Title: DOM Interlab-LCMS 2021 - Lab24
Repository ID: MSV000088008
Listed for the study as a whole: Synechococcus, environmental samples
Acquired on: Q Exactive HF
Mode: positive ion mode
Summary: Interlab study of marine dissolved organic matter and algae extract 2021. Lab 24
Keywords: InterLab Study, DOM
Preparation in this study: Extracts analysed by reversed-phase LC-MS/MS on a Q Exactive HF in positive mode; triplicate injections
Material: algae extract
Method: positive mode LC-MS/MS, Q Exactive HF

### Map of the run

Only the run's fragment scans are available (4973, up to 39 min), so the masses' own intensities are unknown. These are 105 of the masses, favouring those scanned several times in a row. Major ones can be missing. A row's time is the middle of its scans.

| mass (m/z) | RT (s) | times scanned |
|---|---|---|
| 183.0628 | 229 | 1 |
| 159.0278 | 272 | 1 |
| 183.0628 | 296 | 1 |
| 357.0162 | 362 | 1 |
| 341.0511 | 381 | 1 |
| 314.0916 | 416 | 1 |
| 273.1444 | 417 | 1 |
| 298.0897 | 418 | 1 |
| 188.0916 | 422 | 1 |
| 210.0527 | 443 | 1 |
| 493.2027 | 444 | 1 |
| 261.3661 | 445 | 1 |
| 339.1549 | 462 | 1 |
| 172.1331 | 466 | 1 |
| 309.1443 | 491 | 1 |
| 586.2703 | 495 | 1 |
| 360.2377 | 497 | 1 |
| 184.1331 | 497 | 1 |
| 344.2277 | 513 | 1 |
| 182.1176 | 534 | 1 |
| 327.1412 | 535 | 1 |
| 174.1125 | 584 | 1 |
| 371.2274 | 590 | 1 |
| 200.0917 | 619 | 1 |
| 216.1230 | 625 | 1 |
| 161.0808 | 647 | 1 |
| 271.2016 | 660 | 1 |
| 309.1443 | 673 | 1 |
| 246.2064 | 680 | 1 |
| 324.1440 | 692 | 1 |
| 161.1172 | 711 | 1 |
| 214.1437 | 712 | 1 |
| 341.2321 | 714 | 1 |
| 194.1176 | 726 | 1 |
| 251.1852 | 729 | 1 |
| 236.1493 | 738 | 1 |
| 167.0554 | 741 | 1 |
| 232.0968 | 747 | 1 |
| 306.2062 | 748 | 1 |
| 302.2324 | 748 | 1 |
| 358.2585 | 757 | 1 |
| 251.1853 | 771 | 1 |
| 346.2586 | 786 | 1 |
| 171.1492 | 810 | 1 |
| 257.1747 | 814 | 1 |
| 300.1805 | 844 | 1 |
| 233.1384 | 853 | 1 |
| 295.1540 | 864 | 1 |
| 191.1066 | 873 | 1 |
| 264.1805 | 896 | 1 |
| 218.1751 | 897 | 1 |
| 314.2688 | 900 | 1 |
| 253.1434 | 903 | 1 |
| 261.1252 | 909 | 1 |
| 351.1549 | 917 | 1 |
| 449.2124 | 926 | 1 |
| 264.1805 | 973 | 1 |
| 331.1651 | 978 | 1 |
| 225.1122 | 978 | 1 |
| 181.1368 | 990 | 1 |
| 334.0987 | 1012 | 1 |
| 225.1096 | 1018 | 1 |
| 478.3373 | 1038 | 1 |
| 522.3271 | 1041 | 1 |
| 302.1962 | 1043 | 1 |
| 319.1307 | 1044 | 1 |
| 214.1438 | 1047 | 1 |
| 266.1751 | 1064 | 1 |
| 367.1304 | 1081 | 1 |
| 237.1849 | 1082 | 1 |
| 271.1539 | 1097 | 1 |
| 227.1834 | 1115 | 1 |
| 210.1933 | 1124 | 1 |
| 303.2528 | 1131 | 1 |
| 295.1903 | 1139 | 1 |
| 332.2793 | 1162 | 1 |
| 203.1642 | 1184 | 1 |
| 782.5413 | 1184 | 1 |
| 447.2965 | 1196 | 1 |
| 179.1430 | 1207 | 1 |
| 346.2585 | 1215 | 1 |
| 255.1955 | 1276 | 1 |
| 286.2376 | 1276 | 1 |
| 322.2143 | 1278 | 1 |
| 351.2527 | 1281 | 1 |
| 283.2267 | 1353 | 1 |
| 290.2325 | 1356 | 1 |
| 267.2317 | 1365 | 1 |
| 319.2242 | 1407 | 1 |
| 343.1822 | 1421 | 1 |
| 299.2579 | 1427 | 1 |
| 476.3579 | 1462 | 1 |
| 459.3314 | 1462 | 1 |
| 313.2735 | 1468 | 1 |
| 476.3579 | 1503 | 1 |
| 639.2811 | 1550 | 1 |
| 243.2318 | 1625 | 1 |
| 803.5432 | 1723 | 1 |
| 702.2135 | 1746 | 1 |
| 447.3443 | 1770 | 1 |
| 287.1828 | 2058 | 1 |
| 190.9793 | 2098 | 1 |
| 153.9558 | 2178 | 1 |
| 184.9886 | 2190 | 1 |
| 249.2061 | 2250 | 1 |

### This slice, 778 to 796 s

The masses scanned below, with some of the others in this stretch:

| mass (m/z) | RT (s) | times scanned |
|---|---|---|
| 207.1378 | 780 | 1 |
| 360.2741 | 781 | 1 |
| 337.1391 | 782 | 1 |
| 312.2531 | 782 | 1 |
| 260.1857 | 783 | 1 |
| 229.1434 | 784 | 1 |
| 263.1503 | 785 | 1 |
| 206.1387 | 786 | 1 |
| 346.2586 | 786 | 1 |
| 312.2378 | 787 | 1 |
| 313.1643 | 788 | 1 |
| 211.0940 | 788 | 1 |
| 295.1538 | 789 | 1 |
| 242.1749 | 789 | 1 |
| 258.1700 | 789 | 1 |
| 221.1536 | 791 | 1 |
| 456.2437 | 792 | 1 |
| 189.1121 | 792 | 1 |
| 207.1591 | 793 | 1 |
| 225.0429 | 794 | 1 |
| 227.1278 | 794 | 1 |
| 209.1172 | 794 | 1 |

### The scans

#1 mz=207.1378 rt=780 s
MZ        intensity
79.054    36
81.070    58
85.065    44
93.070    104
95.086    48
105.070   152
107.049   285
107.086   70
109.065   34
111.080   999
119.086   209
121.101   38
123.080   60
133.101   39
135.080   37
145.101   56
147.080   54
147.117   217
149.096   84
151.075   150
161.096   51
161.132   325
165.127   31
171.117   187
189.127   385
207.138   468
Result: The ion is C13H19O2+. Estimated probability 1.00.
Assigned peaks: 207.138: precursor; 189.127: C13H17O+; 171.117: C13H15+; 161.132: C12H17+; 161.096: C11H13O+; 151.075: C9H11O2+; 149.096: C10H13O+; 147.117: C11H15+; 147.080: C10H11O+; 145.101: C11H13+; 123.080: C8H11O+; 119.086: C9H11+; 111.080: C7H11O+; 107.086: C8H11+; 107.049: C7H7O+; 105.070: C8H9+; 95.086: C7H11+; 93.070: C7H9+; 85.065: C5H9O+; 81.070: C6H9+

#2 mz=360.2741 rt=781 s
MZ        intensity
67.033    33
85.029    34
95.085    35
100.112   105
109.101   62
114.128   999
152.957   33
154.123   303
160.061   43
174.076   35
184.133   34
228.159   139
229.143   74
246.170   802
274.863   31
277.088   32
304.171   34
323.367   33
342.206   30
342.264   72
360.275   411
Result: Ion C19H38NO5+, likely [M+H]+ of C19H37NO5; structure open. Estimated probability 0.83.
Assigned peaks: 360.275: precursor; 342.264: C19H36NO4+; 246.170: C12H24NO4+; 229.143: C12H21O4+; 228.159: C12H22NO3+; 160.061: C6H10NO4+; 154.123: C9H16NO+; 114.128: C7H16N+; 109.101: C8H13+; 100.112: C6H14N+

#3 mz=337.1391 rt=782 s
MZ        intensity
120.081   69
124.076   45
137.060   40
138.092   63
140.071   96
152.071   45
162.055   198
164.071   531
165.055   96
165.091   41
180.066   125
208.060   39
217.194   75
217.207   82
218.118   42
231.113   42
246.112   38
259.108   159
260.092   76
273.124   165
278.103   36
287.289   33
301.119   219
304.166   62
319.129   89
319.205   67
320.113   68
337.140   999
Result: Ion formula probably C16H21N2O6+. Estimated probability 0.79.
Assigned peaks: 337.140: precursor; 320.113: C16H18NO6+; 319.129: C16H19N2O5+; 301.119: C16H17N2O4+; 278.103: C14H16NO5+; 273.124: C15H17N2O3+; 260.092: C14H14NO4+; 259.108: C14H15N2O3+; 246.112: C14H16NO3+; 231.113: C13H15N2O2+; 218.118: C13H16NO2+; 208.060: C10H10NO4+; 180.066: C9H10NO3+; 165.091: C10H13O2+; 165.055: C9H9O3+; 164.071: C9H10NO2+; 162.055: C9H8NO2+; 152.071: C8H10NO2+; 140.071: C7H10NO2+; 138.092: C8H12NO+; 137.060: C8H9O2+; 124.076: C7H10NO+; 120.081: C8H10N+

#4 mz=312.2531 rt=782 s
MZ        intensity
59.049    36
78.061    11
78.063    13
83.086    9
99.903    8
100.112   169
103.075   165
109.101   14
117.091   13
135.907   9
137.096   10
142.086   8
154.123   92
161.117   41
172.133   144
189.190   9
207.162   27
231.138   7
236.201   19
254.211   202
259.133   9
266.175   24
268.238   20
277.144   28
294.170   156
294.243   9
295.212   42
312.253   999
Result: Ion formula probably C18H34NO3+. Estimated probability 0.64.
Assigned peaks: 312.253: precursor; 294.243: C18H32NO2+; 254.211: C15H28NO2+; 236.201: C15H26NO+; 207.162: C13H21NO+•; 172.133: C9H18NO2+; 161.117: C8H17O3+; 154.123: C9H16NO+; 142.086: C7H12NO2+; 137.096: C9H13O+; 117.091: C6H13O2+; 109.101: C8H13+; 103.075: C5H11O2+; 100.112: C6H14N+; 83.086: C6H11+; 59.049: C3H7O+

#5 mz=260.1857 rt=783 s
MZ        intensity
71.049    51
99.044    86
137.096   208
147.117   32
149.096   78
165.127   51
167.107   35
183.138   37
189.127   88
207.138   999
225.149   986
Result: Ion C13H26NO4+, likely [M+NH4]+ of C13H22O4; structure open. Estimated probability 0.98.
Assigned peaks: 225.149: C13H21O3+; 207.138: C13H19O2+; 189.127: C13H17O+; 165.127: C11H17O+; 149.096: C10H13O+; 137.096: C9H13O+; 99.044: C5H7O2+; 71.049: C4H7O+

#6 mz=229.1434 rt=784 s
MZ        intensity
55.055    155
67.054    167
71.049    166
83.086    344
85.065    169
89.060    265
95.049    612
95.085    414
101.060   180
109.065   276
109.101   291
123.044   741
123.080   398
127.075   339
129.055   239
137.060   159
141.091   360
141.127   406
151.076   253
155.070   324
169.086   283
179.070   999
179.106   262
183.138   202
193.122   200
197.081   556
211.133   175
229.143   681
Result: Ion C12H21O4+, likely [M+H]+ of C12H20O4; structure open. Estimated probability 0.96.
Assigned peaks: 229.143: precursor; 211.133: C12H19O3+; 193.122: C12H17O2+; 183.138: C11H19O2+; 179.106: C11H15O2+; 169.086: C9H13O3+; 155.070: C8H11O3+; 151.076: C9H11O2+; 141.127: C9H17O+; 141.091: C8H13O2+; 129.055: C6H9O3+; 127.075: C7H11O2+; 123.080: C8H11O+; 123.044: C7H7O2+; 109.101: C8H13+; 109.065: C7H9O+; 101.060: C5H9O2+; 95.085: C7H11+; 95.049: C6H7O+; 89.060: C4H9O2+; 85.065: C5H9O+; 83.086: C6H11+; 71.049: C4H7O+; 67.054: C5H7+; 55.055: C4H7+

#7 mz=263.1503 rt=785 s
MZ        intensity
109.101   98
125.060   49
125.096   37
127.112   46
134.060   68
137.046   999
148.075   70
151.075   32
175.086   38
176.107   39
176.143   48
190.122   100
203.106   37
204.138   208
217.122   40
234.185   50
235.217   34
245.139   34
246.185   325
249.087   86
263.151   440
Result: Low-mass fragments fit 148.075 C9H10NO+, 137.046 C5H5N4O+, 109.101 C8H13+. No confident formula. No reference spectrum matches.

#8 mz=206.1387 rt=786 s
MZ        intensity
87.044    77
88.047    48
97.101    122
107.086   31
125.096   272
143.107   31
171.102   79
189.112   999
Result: [M+NH4]+ of C9H16O4, probably Azelaic acid, O=C(O)CCCCCCCC(=O)O. Estimated probability 0.90. Class: Fatty Acyls.
Assigned peaks: 189.112: C9H17O4+; 171.102: C9H15O3+; 125.096: C8H13O+; 97.101: C7H13+; 87.044: C4H7O2+ from *CCCC(=O)O
Ranked candidates for C9H16O4 [M+NH4]+: Azelaic acid, O=C(O)CCCCCCCC(=O)O 0.90; not listed 0.10

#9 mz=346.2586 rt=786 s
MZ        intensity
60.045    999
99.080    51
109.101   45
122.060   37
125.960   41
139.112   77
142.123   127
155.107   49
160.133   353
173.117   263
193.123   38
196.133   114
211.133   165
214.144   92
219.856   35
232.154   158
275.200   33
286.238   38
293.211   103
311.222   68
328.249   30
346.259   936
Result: Formula C18H35NO5 ([M+H]+), rings plus double bonds: 2. No structure assigned.
Assigned peaks: 346.259: precursor; 311.222: C18H31O4+; 293.211: C18H29O3+; 232.154: C11H22NO4+; 214.144: C11H20NO3+; 173.117: C9H17O3+; 160.133: C8H18NO2+; 155.107: C9H15O2+; 142.123: C8H16NO+; 139.112: C9H15O+; 109.101: C8H13+; 99.080: C6H11O+; 60.045: C2H6NO+

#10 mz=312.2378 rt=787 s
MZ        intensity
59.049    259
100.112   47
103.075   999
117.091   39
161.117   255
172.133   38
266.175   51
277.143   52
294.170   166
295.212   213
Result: Ion C14H34NO6+, likely [M+NH4]+ of C14H30O6; structure open. Estimated probability 0.98. Class: Organooxygen compounds.
Assigned peaks: 295.212: C14H31O6+; 161.117: C8H17O3+; 103.075: C5H11O2+; 59.049: C3H7O+

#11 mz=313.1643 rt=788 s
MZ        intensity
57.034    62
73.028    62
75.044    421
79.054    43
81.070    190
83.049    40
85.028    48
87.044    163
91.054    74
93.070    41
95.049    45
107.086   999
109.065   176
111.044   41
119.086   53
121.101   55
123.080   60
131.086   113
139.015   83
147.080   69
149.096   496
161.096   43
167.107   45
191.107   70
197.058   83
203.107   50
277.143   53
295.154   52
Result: The ion is C16H25O6+. Estimated probability 1.00.
Assigned peaks: 295.154: C16H23O5+; 277.143: C16H21O4+; 203.107: C13H15O2+; 191.107: C12H15O2+; 167.107: C10H15O2+; 161.096: C11H13O+; 149.096: C10H13O+; 147.080: C10H11O+; 131.086: C10H11+; 123.080: C8H11O+; 119.086: C9H11+; 111.044: C6H7O2+; 109.065: C7H9O+; 107.086: C8H11+; 95.049: C6H7O+; 93.070: C7H9+; 91.054: C7H7+; 87.044: C4H7O2+; 85.028: C4H5O2+; 81.070: C6H9+; 79.054: C6H7+; 75.044: C3H7O2+; 73.028: C3H5O2+; 57.034: C3H5O+

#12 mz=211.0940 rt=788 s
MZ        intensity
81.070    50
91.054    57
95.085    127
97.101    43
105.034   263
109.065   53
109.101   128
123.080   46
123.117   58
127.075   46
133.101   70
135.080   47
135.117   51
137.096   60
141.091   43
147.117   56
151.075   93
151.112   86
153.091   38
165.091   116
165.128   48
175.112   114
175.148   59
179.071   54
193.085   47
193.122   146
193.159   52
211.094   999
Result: Elutes with scan 8, and the two masses fit one molecule, C9H16O4, as [M+NH4]+ there and [M+Na]+ here. So this ion is probably C9H16NaO4+.
Assigned peaks: 211.094: precursor; 153.091: C9H13O2+; 151.075: C9H11O2+; 141.091: C8H13O2+; 137.096: C9H13O+; 135.080: C9H11O+; 127.075: C7H11O2+; 123.080: C8H11O+; 109.101: C8H13+; 109.065: C7H9O+; 105.034: C7H5O+; 97.101: C7H13+; 95.085: C7H11+; 91.054: C7H7+; 81.070: C6H9+

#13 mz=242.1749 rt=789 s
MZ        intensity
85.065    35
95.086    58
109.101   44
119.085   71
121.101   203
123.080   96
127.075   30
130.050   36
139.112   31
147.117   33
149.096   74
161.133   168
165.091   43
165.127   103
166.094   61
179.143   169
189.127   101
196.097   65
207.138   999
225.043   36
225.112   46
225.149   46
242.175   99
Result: The ion is C13H24NO3+. Estimated probability 1.00.
Assigned peaks: 242.175: precursor; 225.149: C13H21O3+; 207.138: C13H19O2+; 189.127: C13H17O+; 179.143: C12H19O+; 165.127: C11H17O+; 165.091: C10H13O2+; 161.133: C12H17+; 149.096: C10H13O+; 123.080: C8H11O+; 119.085: C9H11+; 109.101: C8H13+; 95.086: C7H11+

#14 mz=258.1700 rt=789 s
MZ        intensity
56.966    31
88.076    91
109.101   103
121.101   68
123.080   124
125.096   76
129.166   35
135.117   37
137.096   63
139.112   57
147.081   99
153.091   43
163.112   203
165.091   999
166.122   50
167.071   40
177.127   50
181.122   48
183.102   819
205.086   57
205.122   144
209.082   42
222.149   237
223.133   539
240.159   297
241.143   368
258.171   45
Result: The ion is C13H24NO4+. Estimated probability 1.00.
Assigned peaks: 258.171: precursor; 241.143: C13H21O4+; 240.159: C13H22NO3+; 223.133: C13H19O3+; 222.149: C13H20NO2+; 205.122: C13H17O2+; 183.102: C10H15O3+; 181.122: C11H17O2+; 177.127: C12H17O+; 166.122: C10H16NO+; 165.091: C10H13O2+; 163.112: C11H15O+; 153.091: C9H13O2+; 147.081: C10H11O+; 139.112: C9H15O+; 137.096: C9H13O+; 125.096: C8H13O+; 123.080: C8H11O+; 109.101: C8H13+

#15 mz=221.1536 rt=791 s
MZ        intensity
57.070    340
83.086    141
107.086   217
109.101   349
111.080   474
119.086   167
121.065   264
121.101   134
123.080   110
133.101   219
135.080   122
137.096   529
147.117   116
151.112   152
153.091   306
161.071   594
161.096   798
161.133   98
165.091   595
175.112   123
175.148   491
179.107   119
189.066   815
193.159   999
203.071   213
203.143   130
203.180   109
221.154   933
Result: Ion C14H21O2+, likely [M+H]+ of C14H20O2; structure open. Estimated probability 0.85.
Assigned peaks: 221.154: precursor; 203.143: C14H19O+; 193.159: C13H21O+; 179.107: C11H15O2+; 175.148: C13H19+; 175.112: C12H15O+; 165.091: C10H13O2+; 161.133: C12H17+; 161.096: C11H13O+; 153.091: C9H13O2+; 151.112: C10H15O+; 147.117: C11H15+; 137.096: C9H13O+; 135.080: C9H11O+; 133.101: C10H13+; 123.080: C8H11O+; 121.065: C8H9O+; 119.086: C9H11+; 111.080: C7H11O+; 109.101: C8H13+; 107.086: C8H11+; 83.086: C6H11+; 57.070: C4H9+
Ranked candidates for C14H20O2 [M+H]+: 2,6-Di-tert-butyl-1,4-benzoquinone, CC(C)(C)C1=CC(=O)C=C(C(C)(C)C)C1=O 0.16; 3,5-Di-tert-butyl-o-benzoquinone, CC(C)(C)C1=CC(=O)C(=O)C(C(C)(C)C)=C1 0.11; CC(C)=CC1OCC2=C1C(=O)CCC2(C)C 0.05; CC1(C)CCCC2(C)C(=O)C(C=O)=CCC12 0.04; CC1=CC(=CC(C)C)C(=O)C(C)(O)C12CC2 0.04; not listed 0.60

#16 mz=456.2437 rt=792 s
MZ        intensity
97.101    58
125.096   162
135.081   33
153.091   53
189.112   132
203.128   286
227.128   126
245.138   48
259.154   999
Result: Ion C19H38NO11+, likely [M+NH4]+ of C19H34O11; structure open. Estimated probability 1.00. Class: Glycerolipids.
Assigned peaks: 259.154: C13H23O5+; 245.138: C12H21O5+; 227.128: C12H19O4+; 203.128: C10H19O4+; 189.112: C9H17O4+; 153.091: C9H13O2+; 125.096: C8H13O+; 97.101: C7H13+

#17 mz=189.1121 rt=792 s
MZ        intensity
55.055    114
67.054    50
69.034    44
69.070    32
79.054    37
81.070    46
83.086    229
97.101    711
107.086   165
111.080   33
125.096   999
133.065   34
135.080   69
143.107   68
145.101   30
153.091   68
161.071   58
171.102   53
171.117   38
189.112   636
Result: Ion C9H17O4+, likely [M+H]+ of C9H16O4; structure open. Estimated probability 0.96. Class: Fatty Acyls.
Assigned peaks: 189.112: precursor; 171.102: C9H15O3+; 153.091: C9H13O2+; 143.107: C8H15O2+; 135.080: C9H11O+; 125.096: C8H13O+; 107.086: C8H11+; 97.101: C7H13+; 83.086: C6H11+; 81.070: C6H9+; 69.034: C4H5O+; 67.054: C5H7+; 55.055: C4H7+
Ranked candidates for C9H16O4 [M+H]+: Azelaic acid, O=C(O)CCCCCCCC(=O)O 0.25; 3-ethylheptanedioic acid, CCC(CCCC(=O)O)CC(=O)O 0.03; 3,4-dimethylheptanedioic acid, CC(CCC(=O)O)C(C)CC(=O)O 0.03; not listed 0.69

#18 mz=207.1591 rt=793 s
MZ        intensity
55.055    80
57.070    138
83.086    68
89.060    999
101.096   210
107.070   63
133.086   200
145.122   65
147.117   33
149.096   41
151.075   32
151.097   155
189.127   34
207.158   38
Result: Best structure, with high confidence: Triethylene glycol monobutyl ether, CCCCOCCOCCOCCO (C10H22O4, [M+H]+). Estimated probability 0.94. Class: Organooxygen compounds.
Assigned peaks: 207.158: precursor; 151.097: C6H15O4+ from *OCCOCCOCCO; 145.122: C8H17O2+ from *CCOCCOCCCC; 133.086: C6H13O3+ from *CCOCCOCCO; 107.070: C4H11O3+ from *OCCOCCO; 101.096: C6H13O+ from *CCOCCCC; 89.060: C4H9O2+ from *CCOCCO; 83.086: C6H11+; 57.070: C4H9+ from *CCCC; 55.055: C4H7+
Ranked candidates for C10H22O4 [M+H]+: Triethylene glycol monobutyl ether, CCCCOCCOCCOCCO 0.94; not listed 0.06

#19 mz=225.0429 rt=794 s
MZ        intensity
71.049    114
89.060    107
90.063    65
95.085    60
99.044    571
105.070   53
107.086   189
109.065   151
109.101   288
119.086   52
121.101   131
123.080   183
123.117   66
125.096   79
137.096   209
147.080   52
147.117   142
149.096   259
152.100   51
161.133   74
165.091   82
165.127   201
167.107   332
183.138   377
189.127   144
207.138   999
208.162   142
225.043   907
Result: Low-mass fragments fit 109.065 C7H9O+, 105.070 C8H9+, 99.044 C5H7O2+, 89.060 C4H9O2+, 71.049 C4H7O+. No confident formula. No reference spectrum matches.

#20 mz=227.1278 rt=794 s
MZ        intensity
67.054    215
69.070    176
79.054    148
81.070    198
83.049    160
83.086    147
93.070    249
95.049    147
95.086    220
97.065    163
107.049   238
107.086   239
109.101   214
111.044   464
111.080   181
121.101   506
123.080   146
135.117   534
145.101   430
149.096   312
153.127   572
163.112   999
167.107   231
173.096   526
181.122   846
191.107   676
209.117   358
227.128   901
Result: The ion is C12H19O4+. Estimated probability 1.00.
Assigned peaks: 227.128: precursor; 209.117: C12H17O3+; 191.107: C12H15O2+; 181.122: C11H17O2+; 173.096: C12H13O+; 167.107: C10H15O2+; 163.112: C11H15O+; 153.127: C10H17O+; 149.096: C10H13O+; 145.101: C11H13+; 135.117: C10H15+; 123.080: C8H11O+; 111.080: C7H11O+; 111.044: C6H7O2+; 109.101: C8H13+; 107.086: C8H11+; 107.049: C7H7O+; 97.065: C6H9O+; 95.086: C7H11+; 95.049: C6H7O+; 93.070: C7H9+; 83.086: C6H11+; 83.049: C5H7O+; 81.070: C6H9+; 79.054: C6H7+; 69.070: C5H9+; 67.054: C5H7+

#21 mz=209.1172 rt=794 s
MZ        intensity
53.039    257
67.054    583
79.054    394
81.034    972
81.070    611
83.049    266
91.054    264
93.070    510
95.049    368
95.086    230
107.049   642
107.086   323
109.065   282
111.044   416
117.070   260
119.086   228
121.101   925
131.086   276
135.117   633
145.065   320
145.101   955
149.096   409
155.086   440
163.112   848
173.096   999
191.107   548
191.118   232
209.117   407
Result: The ion is C12H17O3+. Estimated probability 1.00.
Assigned peaks: 209.117: precursor; 191.107: C12H15O2+; 173.096: C12H13O+; 163.112: C11H15O+; 155.086: C12H11+; 149.096: C10H13O+; 145.101: C11H13+; 145.065: C10H9O+; 135.117: C10H15+; 131.086: C10H11+; 119.086: C9H11+; 117.070: C9H9+; 111.044: C6H7O2+; 109.065: C7H9O+; 107.086: C8H11+; 107.049: C7H7O+; 95.086: C7H11+; 95.049: C6H7O+; 93.070: C7H9+; 91.054: C7H7+; 83.049: C5H7O+; 81.070: C6H9+; 81.034: C5H5O+; 79.054: C6H7+; 67.054: C5H7+; 53.039: C4H5+

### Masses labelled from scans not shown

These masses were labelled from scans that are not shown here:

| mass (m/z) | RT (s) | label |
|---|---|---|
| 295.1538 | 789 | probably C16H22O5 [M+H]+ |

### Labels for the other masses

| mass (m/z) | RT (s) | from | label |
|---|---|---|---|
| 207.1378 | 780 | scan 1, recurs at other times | C13H19O2+ (perhaps background, or a peak's tail) |
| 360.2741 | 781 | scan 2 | probably C19H37NO5 [M+H]+ |
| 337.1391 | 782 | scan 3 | tentatively C16H21N2O6+ |
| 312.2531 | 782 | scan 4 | tentatively C18H34NO3+ |
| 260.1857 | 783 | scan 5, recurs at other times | probably C13H22O4 [M+NH4]+ (perhaps background, or a peak's tail) |
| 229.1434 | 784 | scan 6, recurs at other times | probably C12H20O4 [M+H]+ (perhaps background, or a peak's tail) |
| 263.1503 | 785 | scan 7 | unlabelled |
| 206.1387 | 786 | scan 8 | likely Azelaic acid, C9H16O4 [M+NH4]+ |
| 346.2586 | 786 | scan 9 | probably C18H35NO5 [M+H]+ |
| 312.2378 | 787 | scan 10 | probably C14H30O6 [M+NH4]+ |
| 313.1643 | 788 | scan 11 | C16H25O6+ |
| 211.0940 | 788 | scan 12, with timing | probably [M+Na]+ of the molecule that gives 206.1387 (likely Azelaic acid) |
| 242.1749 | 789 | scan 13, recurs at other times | C13H24NO3+ (perhaps background, or a peak's tail) |
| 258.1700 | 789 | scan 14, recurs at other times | C13H24NO4+ (perhaps background, or a peak's tail) |
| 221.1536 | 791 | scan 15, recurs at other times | probably C14H20O2 [M+H]+ (perhaps background, or a peak's tail) |
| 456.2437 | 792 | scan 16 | probably C19H34O11 [M+NH4]+ |
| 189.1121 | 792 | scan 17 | probably C9H16O4 [M+H]+ |
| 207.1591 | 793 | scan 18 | Triethylene glycol monobutyl ether, C10H22O4 [M+H]+, usually a lab contaminant |
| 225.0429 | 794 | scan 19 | unlabelled |
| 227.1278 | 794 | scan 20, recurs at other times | C12H19O4+ (perhaps background, or a peak's tail) |
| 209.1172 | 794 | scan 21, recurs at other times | C12H17O3+ (perhaps background, or a peak's tail) |

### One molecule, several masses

- At 786 s, 2 masses probably come from one molecule, likely Azelaic acid (C9H16O4): 206.1387 [M+NH4]+ and 211.0940 [M+Na]+.